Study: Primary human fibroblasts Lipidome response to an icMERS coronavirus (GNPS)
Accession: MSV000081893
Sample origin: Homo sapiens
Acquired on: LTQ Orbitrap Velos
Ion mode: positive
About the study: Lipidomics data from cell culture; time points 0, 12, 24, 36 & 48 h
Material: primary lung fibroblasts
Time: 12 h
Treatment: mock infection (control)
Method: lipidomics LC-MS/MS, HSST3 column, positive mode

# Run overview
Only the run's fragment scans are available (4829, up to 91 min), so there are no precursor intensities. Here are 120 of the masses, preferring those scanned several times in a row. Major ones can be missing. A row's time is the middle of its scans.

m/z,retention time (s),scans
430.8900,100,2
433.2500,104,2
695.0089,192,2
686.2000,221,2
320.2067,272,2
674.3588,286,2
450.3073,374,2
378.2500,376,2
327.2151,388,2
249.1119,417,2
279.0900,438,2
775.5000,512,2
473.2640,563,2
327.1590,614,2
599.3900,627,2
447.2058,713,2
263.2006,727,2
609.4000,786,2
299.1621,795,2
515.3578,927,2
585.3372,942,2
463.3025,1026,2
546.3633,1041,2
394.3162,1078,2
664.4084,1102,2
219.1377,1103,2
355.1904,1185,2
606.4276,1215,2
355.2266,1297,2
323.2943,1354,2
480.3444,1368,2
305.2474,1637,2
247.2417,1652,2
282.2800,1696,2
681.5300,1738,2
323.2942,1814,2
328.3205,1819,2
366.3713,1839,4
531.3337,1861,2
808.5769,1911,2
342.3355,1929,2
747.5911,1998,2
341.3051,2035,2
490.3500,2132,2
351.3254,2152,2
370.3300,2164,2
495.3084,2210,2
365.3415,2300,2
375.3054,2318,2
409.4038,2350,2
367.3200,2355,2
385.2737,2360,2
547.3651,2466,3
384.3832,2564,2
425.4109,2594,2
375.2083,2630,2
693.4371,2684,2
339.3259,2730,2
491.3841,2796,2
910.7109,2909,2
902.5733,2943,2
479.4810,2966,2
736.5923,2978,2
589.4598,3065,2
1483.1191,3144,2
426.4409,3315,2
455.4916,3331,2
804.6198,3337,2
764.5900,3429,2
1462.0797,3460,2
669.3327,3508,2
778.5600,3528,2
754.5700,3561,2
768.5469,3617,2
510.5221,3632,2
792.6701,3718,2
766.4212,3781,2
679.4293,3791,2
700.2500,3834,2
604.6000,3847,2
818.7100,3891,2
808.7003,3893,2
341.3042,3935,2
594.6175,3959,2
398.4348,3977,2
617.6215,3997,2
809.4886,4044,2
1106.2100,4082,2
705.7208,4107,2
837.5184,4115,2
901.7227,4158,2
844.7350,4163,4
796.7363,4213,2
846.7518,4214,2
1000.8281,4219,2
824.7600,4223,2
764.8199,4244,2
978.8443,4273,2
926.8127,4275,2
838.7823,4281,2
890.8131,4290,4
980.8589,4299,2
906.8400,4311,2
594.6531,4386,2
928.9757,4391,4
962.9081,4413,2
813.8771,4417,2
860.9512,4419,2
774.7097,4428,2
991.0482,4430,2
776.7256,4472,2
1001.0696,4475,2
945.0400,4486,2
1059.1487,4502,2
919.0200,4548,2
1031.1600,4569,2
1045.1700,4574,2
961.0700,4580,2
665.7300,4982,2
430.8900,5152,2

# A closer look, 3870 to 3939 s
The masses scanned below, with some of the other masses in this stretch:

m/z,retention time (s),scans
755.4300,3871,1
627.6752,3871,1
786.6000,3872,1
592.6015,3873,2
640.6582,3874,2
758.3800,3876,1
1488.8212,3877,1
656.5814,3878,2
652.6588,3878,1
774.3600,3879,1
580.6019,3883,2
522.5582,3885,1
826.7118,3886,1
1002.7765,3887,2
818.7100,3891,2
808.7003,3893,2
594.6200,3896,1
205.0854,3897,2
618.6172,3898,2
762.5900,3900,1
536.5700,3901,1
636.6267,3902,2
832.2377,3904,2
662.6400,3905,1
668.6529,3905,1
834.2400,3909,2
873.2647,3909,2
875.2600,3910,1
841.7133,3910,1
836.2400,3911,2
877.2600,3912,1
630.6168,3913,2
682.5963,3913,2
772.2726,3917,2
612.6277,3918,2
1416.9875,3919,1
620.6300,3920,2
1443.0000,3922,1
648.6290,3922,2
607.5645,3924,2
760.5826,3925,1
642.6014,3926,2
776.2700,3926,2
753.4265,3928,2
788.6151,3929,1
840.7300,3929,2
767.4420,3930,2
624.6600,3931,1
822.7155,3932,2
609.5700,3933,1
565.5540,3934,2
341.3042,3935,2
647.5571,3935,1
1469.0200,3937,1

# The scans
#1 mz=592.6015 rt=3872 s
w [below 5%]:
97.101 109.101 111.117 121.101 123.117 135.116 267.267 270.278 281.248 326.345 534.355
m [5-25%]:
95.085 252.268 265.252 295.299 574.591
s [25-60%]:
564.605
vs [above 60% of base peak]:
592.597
Ion formula C39H78NO2+; adduct and structure open.
Peaks:
95.085 = C7H11+
97.101 = C7H13+
109.101 = C8H13+
111.117 = C8H15+
121.101 = C9H13+
123.117 = C9H15+
135.116 = C10H15+
252.268 = C17H34N+
265.252 = C18H33O+
267.267 = C18H35O+
270.278 = C17H36NO+
281.248 = C18H33O2+
295.299 = C20H39O+
564.605 = C38H78NO+
574.591 = C39H76NO+
592.597 = C39H78NO2+ precursor

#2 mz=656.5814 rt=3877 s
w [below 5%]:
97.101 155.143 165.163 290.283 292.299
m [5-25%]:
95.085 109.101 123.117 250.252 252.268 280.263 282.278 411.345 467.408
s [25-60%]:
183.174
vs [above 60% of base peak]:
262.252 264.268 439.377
Ion formula C39H78NO6+; adduct and structure open. Likely class: Glycerolipids.
Peaks:
95.085 = C7H11+
97.101 = C7H13+
109.101 = C8H13+
123.117 = C9H15+
155.143 = C10H19O+
183.174 = C12H23O+
250.252 = C17H32N+
252.268 = C17H34N+
262.252 = C18H32N+
264.268 = C18H34N+
280.263 = C18H34NO+
282.278 = C18H36NO+
290.283 = C20H36N+
411.345 = C25H47O4+
439.377 = C27H51O4+
467.408 = C29H55O4+

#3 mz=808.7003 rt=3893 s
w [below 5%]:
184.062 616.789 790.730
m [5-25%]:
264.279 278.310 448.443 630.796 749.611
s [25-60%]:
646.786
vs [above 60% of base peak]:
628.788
Ion formula probably C49H94NO7+. This scan alone may not settle the call. Some main peaks are unassigned, so the spectrum may be mixed.

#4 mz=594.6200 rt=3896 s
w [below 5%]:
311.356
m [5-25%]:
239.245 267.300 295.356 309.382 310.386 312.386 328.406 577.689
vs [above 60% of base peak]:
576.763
Ion formula probably C39H80NO2+. This scan alone may not settle the call.

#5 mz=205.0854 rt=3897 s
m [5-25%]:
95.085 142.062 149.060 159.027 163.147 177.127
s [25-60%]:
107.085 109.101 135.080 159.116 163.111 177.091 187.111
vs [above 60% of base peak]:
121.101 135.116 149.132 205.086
Ion formula C12H13O3+; adduct and structure open. This scan alone may not settle the call.

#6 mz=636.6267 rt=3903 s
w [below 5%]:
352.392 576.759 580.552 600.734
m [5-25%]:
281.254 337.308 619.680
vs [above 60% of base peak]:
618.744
Ion formula C41H82NO3+; adduct and structure open. This scan alone may not settle the call.

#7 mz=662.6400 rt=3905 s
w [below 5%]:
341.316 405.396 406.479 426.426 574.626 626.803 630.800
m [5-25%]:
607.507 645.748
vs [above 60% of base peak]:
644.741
Ion formula C43H84NO3+; adduct and structure open. This scan alone may not settle the call.

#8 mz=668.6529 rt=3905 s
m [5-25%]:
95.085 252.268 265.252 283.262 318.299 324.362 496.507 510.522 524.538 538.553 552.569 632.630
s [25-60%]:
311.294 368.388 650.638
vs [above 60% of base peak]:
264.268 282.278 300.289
A weak lead: Cer 42:0;O3, C42H85NO4, [M+H]+.
Peaks:
95.085 = C7H11+
252.268 = C17H34N+
264.268 = C18H34N+
265.252 = C18H33O+
282.278 = C18H36NO+
283.262 = C18H35O2+
300.289 = C18H38NO2+
311.294 = C20H39O2+
318.299 = C18H40NO3+
324.362 = C22H46N+
368.388 = C24H50NO+
496.507 = C32H66NO2+
510.522 = C33H68NO2+
524.538 = C34H70NO2+
538.553 = C35H72NO2+
552.569 = C36H74NO2+
632.630 = C42H82NO2+
650.638 = C42H84NO3+

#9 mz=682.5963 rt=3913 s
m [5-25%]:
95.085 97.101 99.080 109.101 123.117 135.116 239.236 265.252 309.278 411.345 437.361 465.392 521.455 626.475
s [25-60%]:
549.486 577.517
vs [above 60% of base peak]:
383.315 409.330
[M+NH4]+ of TG 38:1, C41H76O6 (rule-based lipid annotation).
Peaks:
95.085 = C7H11+
97.101 = C7H13+
99.080 = C6H11O+
109.101 = C8H13+
123.117 = C9H15+
135.116 = C10H15+
239.236 = C16H31O+
265.252 = C18H33O+
309.278 = C20H37O2+
383.315 = C23H43O4+
409.330 = C25H45O4+
411.345 = C25H47O4+
437.361 = C27H49O4+
465.392 = C29H53O4+
521.455 = C33H61O4+
549.486 = C35H65O4+
577.517 = C37H69O4+

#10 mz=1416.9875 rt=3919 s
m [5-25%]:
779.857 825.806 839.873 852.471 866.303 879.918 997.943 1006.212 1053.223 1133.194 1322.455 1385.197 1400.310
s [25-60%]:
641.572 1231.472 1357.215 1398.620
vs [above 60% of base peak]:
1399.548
Ion formula probably C77H144NO17P2+. This scan alone may not settle the call. Some main peaks are unassigned, so the spectrum may be mixed.

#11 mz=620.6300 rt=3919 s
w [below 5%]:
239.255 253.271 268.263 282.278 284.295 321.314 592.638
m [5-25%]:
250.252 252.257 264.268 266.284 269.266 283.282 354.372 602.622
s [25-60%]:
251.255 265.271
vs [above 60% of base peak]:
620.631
Ion formula probably C41H82NO2+. This scan alone may not settle the call.
Peaks:
250.252 = C17H32N+
264.268 = C18H34N+
266.284 = C18H36N+
268.263 = C17H34NO+
282.278 = C18H36NO+
284.295 = C18H38NO+
321.314 = C22H41O+
354.372 = C23H48NO+
592.638 = C40H82NO+
602.622 = C41H80NO+
620.631 = C41H82NO2+ precursor

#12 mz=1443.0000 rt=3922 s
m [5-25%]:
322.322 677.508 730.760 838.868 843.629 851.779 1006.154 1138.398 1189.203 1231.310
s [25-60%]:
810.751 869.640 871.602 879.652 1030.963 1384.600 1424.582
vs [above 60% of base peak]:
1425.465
Ion formula probably C79H146NO17P2+. This scan alone may not settle the call. Some main peaks are unassigned, so the spectrum may be mixed.

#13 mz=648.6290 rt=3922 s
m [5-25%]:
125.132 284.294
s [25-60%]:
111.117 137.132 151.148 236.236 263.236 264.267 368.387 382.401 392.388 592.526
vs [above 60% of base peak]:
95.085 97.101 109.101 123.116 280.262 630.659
Ion formula probably C42H82NO3+.
Peaks:
95.085 = C7H11+
97.101 = C7H13+
109.101 = C8H13+
111.117 = C8H15+
123.116 = C9H15+
125.132 = C9H17+
137.132 = C10H17+
151.148 = C11H19+
236.236 = C16H30N+
263.236 = C18H31O+
264.267 = C18H34N+
280.262 = C18H34NO+
284.294 = C18H38NO+
368.387 = C24H50NO+
382.401 = C25H52NO+
392.388 = C26H50NO+

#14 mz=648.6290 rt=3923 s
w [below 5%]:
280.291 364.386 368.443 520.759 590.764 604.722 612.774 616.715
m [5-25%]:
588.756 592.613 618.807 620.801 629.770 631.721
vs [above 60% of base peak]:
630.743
Ion formula probably C42H82NO3+. This scan alone may not settle the call.

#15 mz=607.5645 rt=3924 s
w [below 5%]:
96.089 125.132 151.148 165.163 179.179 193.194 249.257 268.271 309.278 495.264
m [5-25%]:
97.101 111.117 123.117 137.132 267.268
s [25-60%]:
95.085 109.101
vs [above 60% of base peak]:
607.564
Ion formula C39H75O4+; adduct and structure open.
Peaks:
95.085 = C7H11+
97.101 = C7H13+
109.101 = C8H13+
111.117 = C8H15+
123.117 = C9H15+
125.132 = C9H17+
137.132 = C10H17+
151.148 = C11H19+
165.163 = C12H21+
249.257 = C18H33+
267.268 = C18H35O+
309.278 = C20H37O2+
607.564 = C39H75O4+ precursor

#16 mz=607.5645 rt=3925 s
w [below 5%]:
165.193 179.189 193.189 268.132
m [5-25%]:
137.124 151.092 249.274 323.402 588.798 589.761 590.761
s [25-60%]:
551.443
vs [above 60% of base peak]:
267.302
Ion formula probably C39H75O4+. This scan alone may not settle the call.
Peaks:
267.302 = C19H39+

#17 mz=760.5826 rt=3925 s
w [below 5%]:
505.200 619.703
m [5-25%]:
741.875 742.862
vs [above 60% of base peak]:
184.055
Ion formula probably C42H83NO8P+. This scan alone may not settle the call. Some main peaks are unassigned, so the spectrum may be mixed.

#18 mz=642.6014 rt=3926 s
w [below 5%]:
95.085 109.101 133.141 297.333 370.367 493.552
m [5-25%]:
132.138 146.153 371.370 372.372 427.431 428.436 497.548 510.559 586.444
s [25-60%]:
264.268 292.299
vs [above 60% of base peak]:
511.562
Ion formula probably C39H80NO5+.
Peaks:
95.085 = C7H11+
132.138 = C7H18NO+
146.153 = C8H20NO+
264.268 = C18H34N+
292.299 = C20H38N+
370.367 = C23H48NO2+
510.559 = C34H72NO+

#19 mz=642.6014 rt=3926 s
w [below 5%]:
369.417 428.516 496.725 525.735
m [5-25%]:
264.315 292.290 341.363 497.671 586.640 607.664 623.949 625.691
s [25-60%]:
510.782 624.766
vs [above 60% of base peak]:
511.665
Ion formula probably C39H80NO5+. Some main peaks are unassigned, so the spectrum may be mixed.

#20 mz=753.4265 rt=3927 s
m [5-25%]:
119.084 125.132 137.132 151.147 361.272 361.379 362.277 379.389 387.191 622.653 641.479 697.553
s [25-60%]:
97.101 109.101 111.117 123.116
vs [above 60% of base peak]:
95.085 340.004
By mass alone: 125.132 C9H17+, 123.116 C9H15+, 111.117 C8H15+, 109.101 C8H13+, 97.101 C7H13+, 95.085 C7H11+. No formula scored well. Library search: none.

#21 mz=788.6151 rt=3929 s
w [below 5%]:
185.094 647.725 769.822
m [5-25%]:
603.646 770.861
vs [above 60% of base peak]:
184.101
Ion formula probably C44H87NO8P+. This scan alone may not settle the call.
Peaks:
603.646 = C42H83O+

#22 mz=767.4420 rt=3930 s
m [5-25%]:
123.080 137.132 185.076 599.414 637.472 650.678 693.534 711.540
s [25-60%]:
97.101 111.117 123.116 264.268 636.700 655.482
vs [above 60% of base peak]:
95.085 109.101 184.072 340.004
By mass alone: 137.132 C10H17+, 123.116 C9H15+, 111.117 C8H15+, 109.101 C8H13+, 97.101 C7H13+, 95.085 C7H11+. No formula scored well. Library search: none.

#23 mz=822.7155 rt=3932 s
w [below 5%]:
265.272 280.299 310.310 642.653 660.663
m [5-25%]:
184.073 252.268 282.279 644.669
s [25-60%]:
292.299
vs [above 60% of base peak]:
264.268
A weak lead: HexCer 44:1;O2, C50H97NO8, [M+H-H2O]+.
Peaks:
252.268 = C17H34N+
264.268 = C18H34N+
282.279 = C18H36NO+
292.299 = C20H38N+
644.669 = C44H86NO+
660.663 = C44H86NO2+

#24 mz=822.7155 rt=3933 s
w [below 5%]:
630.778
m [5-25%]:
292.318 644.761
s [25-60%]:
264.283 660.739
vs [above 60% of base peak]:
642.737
Ion formula C50H96NO7+; adduct and structure open. This scan alone may not settle the call. Some main peaks are unassigned, so the spectrum may be mixed.

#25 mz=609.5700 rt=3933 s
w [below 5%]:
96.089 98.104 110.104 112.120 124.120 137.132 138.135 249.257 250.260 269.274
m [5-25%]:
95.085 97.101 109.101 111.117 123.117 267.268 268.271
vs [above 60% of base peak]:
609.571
By mass alone: 137.132 C10H17+, 123.117 C9H15+, 111.117 C8H15+, 109.101 C8H13+, 97.101 C7H13+, 95.085 C7H11+. No formula scored well. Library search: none.

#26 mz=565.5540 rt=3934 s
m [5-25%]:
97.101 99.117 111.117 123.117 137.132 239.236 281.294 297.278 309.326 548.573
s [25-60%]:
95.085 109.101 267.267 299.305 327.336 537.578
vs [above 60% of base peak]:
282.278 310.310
By mass alone: 137.132 C10H17+, 123.117 C9H15+, 111.117 C8H15+, 109.101 C8H13+, 99.117 C7H15+, 97.101 C7H13+, 95.085 C7H11+. No formula scored well. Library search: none.

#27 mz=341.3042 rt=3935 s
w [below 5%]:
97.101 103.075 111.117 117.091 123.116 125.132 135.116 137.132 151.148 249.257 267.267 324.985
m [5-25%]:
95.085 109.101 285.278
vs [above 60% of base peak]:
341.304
Probably MG 18:0, C21H42O4, as [M+H-H2O]+.
Peaks:
95.085 = C7H11+
97.101 = C7H13+
103.075 = C5H11O2+
109.101 = C8H13+
111.117 = C8H15+
117.091 = C6H13O2+
123.116 = C9H15+
125.132 = C9H17+
135.116 = C10H15+
137.132 = C10H17+
151.148 = C11H19+
249.257 = C18H33+
267.267 = C18H35O+
285.278 = C18H37O2+
341.304 = C21H41O3+ precursor

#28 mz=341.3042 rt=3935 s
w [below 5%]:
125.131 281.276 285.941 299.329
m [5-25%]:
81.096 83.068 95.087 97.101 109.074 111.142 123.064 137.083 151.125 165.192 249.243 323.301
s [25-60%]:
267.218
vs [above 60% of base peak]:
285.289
Ion formula C21H41O3+; adduct and structure open. This scan alone may not settle the call.

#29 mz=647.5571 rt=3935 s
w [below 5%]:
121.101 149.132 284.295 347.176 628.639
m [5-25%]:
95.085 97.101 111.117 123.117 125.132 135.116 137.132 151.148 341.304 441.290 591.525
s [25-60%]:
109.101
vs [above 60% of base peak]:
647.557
Ion formula probably C39H76NaO5+.
Peaks:
95.085 = C7H11+
97.101 = C7H13+
109.101 = C8H13+
111.117 = C8H15+
121.101 = C9H13+
123.117 = C9H15+
125.132 = C9H17+
135.116 = C10H15+
137.132 = C10H17+
149.132 = C11H17+
151.148 = C11H19+
341.304 = C21H41O3+
647.557 = C39H76NaO5+ precursor

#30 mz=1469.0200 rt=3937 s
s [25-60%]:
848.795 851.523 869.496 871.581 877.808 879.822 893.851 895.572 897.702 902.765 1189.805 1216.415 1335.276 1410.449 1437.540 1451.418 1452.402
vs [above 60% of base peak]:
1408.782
Ion formula probably C81H148NO17P2+. Some main peaks are unassigned, so the spectrum may be mixed.

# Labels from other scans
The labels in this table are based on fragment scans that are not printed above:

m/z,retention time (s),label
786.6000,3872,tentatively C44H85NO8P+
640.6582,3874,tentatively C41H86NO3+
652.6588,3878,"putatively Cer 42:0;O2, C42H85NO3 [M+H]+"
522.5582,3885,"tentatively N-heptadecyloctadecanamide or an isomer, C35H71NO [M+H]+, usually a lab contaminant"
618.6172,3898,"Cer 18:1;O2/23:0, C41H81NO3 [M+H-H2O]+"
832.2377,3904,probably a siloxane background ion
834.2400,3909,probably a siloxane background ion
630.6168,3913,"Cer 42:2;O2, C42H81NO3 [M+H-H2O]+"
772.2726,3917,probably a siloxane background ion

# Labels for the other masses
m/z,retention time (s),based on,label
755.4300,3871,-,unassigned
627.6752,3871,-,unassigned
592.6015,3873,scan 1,C39H78NO2+
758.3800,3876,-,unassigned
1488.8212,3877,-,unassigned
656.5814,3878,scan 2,C39H78NO6+
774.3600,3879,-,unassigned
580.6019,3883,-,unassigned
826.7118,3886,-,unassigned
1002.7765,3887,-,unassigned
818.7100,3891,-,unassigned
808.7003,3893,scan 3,tentatively C49H94NO7+ (the spectrum may be mixed)
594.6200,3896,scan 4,tentatively C39H80NO2+
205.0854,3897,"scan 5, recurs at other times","probably C12H13O3+ (perhaps background, or a peak's tail)"
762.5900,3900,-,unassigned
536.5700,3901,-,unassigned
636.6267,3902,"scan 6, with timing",probably [M+H]+ of the molecule that gives 618.6172 (Cer 18:1;O2/23:0)
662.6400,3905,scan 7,probably C43H84NO3+
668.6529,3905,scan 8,"tentatively Cer 42:0;O3, C42H85NO4 [M+H]+"
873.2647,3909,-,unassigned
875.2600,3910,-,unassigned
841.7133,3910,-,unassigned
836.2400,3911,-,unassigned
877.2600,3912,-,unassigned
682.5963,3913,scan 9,"TG 38:1, C41H76O6 [M+NH4]+"
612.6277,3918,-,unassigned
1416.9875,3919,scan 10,tentatively C77H144NO17P2+ (the spectrum may be mixed)
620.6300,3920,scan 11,tentatively C41H82NO2+
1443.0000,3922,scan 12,tentatively C79H146NO17P2+ (the spectrum may be mixed)
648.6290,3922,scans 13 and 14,tentatively C42H82NO3+
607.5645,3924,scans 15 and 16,C39H75O4+
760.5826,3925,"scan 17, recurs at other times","tentatively C42H83NO8P+ (the spectrum may be mixed) (perhaps background, or a peak's tail)"
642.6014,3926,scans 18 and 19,tentatively C39H80NO5+
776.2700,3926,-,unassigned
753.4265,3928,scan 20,unassigned
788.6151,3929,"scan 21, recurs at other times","tentatively C44H87NO8P+ (perhaps background, or a peak's tail)"
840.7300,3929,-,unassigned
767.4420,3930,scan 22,unassigned
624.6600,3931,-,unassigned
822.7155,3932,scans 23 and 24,"tentatively HexCer 44:1;O2, C50H97NO8 [M+H-H2O]+"
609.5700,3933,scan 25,unassigned
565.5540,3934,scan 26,unassigned
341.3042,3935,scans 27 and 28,"likely MG 18:0, C21H42O4 [M+H-H2O]+"
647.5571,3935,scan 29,tentatively C39H76NaO5+
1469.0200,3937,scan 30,tentatively C81H148NO17P2+ (the spectrum may be mixed)

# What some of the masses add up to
- At 3898 s, 2 masses probably come from one molecule, Cer 18:1;O2/23:0 (C41H81NO3): 618.6172 [M+H-H2O]+ and 636.6267 [M+H]+.